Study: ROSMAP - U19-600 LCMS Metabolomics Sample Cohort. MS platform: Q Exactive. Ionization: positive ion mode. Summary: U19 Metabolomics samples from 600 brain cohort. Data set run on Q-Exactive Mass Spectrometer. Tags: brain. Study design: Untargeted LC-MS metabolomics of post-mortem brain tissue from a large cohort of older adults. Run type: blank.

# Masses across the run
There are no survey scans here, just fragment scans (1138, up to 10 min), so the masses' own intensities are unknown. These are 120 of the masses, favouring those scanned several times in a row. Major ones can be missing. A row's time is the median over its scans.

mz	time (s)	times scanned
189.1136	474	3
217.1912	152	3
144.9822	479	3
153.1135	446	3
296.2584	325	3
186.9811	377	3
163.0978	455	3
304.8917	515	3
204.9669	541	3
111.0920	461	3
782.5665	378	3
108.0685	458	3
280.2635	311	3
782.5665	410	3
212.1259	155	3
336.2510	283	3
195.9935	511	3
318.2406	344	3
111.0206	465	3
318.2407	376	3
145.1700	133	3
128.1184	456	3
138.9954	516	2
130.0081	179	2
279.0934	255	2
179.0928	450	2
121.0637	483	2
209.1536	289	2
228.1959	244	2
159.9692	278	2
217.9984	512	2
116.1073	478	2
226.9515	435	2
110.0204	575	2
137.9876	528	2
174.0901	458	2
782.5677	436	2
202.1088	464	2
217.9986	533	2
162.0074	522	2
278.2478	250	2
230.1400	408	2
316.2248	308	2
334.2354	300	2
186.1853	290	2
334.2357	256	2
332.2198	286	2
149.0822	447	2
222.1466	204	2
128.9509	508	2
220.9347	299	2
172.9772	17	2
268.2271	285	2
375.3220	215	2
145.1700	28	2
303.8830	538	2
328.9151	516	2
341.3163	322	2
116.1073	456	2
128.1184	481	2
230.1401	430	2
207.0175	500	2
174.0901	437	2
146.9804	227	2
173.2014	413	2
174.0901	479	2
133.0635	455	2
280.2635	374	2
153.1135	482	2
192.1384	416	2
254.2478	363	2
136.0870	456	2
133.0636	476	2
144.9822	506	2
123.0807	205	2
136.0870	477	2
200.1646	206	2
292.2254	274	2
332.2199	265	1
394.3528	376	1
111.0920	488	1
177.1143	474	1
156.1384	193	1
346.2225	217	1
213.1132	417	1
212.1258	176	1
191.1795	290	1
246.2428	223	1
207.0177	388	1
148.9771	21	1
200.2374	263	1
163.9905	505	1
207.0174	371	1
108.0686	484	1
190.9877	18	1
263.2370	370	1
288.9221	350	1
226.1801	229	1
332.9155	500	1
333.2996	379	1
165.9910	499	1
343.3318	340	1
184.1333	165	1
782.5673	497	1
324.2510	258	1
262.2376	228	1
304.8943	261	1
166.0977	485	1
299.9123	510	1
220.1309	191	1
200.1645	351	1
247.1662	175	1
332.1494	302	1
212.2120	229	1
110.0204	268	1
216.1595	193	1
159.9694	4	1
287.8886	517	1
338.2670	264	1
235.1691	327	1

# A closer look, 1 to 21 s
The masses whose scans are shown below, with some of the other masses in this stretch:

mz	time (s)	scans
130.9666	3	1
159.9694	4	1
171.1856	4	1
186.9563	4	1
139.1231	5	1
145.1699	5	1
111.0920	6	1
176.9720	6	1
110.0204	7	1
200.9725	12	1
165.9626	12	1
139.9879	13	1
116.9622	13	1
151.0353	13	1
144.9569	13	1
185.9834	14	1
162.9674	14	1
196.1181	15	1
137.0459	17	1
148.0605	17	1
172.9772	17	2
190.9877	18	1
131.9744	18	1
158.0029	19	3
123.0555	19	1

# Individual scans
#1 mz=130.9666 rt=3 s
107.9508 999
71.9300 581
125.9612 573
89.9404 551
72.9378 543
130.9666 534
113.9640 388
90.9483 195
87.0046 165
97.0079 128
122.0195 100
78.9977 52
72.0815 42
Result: Reads as iron adduct ion (FeC2H5NO2+). Estimated probability 0.97.

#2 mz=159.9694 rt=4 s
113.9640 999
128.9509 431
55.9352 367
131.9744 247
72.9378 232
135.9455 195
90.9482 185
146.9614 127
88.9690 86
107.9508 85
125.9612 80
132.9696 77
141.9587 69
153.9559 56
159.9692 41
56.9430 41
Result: Likely inorganic or metal-containing ion. Estimated probability 0.80.

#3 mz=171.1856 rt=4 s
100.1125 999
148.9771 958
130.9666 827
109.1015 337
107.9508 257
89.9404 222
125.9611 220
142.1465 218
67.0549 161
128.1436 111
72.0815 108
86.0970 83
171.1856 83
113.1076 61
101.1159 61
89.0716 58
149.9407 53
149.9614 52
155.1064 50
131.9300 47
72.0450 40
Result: The ion is C10H23N2+. A better scan would help confirm this. Some main peaks are unassigned, so the spectrum may be mixed.

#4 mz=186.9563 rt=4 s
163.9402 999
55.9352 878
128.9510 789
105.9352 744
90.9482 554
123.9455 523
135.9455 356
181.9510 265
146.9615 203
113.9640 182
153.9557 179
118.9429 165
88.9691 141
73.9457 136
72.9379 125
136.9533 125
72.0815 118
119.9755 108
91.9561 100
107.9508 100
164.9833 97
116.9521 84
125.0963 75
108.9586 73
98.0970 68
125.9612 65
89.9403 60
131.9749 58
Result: Likely inorganic or metal-containing ion. Estimated probability 0.80.

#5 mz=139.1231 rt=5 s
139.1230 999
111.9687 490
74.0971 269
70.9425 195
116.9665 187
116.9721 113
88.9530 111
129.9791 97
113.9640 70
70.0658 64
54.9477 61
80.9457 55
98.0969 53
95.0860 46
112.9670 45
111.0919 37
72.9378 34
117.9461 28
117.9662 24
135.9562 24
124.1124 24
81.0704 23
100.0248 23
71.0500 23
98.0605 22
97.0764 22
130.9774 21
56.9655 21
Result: Tentative composition C8H15N2+. Another ion of the same compound would help confirm this.

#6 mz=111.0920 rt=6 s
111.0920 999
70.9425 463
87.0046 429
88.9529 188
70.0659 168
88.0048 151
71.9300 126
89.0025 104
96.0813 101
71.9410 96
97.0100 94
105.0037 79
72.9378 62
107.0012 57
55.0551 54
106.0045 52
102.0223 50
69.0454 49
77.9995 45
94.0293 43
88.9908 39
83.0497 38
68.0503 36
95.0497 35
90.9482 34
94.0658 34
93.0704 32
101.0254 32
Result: Precursor loses C3H6 to 69.0454. Tentative composition C6H11N2+. A better scan would help confirm this. Some main peaks are unassigned, so the spectrum may be mixed.

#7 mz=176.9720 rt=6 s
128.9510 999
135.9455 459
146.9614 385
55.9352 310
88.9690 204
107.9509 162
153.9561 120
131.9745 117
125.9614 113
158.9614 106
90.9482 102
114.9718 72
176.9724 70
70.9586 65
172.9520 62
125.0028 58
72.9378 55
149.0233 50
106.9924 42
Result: Likely inorganic or metal-containing ion. Estimated probability 0.80.

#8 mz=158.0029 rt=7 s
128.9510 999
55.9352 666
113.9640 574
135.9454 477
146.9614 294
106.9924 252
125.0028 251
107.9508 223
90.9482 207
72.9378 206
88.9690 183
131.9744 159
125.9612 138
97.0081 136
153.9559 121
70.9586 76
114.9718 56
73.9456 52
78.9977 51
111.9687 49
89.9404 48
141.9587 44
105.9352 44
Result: Likely inorganic or metal-containing ion. Estimated probability 0.80.

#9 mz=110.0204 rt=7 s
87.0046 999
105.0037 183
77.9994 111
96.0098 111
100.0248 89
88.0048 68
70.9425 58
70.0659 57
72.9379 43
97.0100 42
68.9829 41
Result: Likely inorganic or metal-containing ion. Estimated probability 0.91.

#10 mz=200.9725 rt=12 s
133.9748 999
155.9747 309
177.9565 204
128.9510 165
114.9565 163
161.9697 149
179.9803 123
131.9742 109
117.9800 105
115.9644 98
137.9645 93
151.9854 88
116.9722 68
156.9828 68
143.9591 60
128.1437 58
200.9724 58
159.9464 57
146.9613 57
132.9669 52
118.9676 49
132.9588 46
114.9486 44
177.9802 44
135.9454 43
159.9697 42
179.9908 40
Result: Likely inorganic or metal-containing ion. Estimated probability 0.80.

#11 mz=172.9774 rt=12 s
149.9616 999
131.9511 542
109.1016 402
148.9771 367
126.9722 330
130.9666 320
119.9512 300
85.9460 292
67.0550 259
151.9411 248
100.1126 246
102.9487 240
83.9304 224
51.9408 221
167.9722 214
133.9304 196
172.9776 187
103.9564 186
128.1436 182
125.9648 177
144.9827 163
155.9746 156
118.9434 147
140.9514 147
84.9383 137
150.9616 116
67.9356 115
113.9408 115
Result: Likely inorganic or metal-containing ion. Estimated probability 0.80.

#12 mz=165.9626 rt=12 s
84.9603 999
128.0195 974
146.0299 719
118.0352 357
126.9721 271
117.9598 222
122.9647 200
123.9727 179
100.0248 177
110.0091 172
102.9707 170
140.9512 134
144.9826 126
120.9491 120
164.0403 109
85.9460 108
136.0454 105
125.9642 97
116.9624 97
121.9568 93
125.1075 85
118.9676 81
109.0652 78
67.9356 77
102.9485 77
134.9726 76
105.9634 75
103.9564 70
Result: Precursor loses CH4S to 117.9598.

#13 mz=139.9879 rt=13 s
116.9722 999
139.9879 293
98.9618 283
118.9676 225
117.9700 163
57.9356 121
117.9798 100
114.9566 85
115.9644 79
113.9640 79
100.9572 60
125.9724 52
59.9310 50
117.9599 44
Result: Likely inorganic or metal-containing ion. Estimated probability 0.80.

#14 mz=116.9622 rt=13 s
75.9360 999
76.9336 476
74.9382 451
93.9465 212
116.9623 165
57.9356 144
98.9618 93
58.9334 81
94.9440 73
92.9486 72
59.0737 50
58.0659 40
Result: Likely inorganic or metal-containing ion. Estimated probability 0.80.

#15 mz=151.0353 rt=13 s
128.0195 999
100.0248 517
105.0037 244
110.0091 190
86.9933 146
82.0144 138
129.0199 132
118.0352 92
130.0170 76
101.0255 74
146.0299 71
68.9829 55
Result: Reads as magnesium adduct ion (MgC5H7N2O2+). Estimated probability 0.79.

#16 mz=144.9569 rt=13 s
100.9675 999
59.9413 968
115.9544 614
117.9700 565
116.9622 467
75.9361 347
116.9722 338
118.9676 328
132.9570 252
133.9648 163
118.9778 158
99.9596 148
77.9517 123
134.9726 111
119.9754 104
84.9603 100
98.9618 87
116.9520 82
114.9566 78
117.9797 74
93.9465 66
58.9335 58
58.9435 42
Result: Likely inorganic or metal-containing ion. Estimated probability 0.80.

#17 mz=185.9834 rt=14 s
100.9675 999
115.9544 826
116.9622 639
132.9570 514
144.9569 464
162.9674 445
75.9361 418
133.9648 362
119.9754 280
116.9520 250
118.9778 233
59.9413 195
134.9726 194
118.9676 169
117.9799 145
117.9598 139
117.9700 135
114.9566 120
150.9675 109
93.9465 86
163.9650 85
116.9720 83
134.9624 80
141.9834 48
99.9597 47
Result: Likely inorganic or metal-containing ion. Estimated probability 0.80.

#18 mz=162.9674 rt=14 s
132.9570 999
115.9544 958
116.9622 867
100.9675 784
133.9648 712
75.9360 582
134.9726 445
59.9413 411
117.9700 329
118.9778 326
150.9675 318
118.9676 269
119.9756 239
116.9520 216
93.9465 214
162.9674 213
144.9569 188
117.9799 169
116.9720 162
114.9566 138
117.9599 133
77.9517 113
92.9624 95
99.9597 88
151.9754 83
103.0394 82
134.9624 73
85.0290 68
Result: Likely inorganic or metal-containing ion. Estimated probability 0.80.

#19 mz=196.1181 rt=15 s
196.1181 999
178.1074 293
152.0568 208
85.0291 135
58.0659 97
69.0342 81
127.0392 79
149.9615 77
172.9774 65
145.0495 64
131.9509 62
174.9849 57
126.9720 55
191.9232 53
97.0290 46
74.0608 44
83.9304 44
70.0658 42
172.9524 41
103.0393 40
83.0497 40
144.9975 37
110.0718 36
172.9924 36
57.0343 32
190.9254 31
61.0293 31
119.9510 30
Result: Precursor loses H2O to 178.1074. Likely formula C7H17NO5 ([M+H]+, ion C7H18NO5+).

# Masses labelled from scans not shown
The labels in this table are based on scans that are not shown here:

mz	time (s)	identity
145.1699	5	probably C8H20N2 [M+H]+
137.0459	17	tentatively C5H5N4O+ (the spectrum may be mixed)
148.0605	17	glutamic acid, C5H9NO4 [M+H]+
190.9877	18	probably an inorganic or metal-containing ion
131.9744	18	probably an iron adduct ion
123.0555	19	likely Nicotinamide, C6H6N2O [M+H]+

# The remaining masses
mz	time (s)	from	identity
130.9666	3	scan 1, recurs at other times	probably an iron adduct ion (perhaps background, or a peak's tail)
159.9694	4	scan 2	probably an inorganic or metal-containing ion
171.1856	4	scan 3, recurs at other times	probably C10H23N2+ (the spectrum may be mixed) (perhaps background, or a peak's tail)
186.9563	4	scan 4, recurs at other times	probably an inorganic or metal-containing ion (perhaps background, or a peak's tail)
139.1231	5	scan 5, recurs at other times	tentatively C8H15N2+ (perhaps background, or a peak's tail)
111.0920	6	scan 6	tentatively C6H11N2+ (the spectrum may be mixed)
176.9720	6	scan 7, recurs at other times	probably an inorganic or metal-containing ion (perhaps background, or a peak's tail)
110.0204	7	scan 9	probably an inorganic or metal-containing ion
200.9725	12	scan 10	probably an inorganic or metal-containing ion
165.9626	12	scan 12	unlabelled
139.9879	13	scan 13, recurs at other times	probably an inorganic or metal-containing ion (perhaps background, or a peak's tail)
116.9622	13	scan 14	probably an inorganic or metal-containing ion
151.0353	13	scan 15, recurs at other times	probably a magnesium adduct ion (perhaps background, or a peak's tail)
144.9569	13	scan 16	probably an inorganic or metal-containing ion
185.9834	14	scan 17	probably an inorganic or metal-containing ion
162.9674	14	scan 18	probably an inorganic or metal-containing ion
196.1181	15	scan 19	probably C7H17NO5 [M+H]+
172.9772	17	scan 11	probably an inorganic or metal-containing ion
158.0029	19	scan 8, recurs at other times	probably an inorganic or metal-containing ion (perhaps background, or a peak's tail)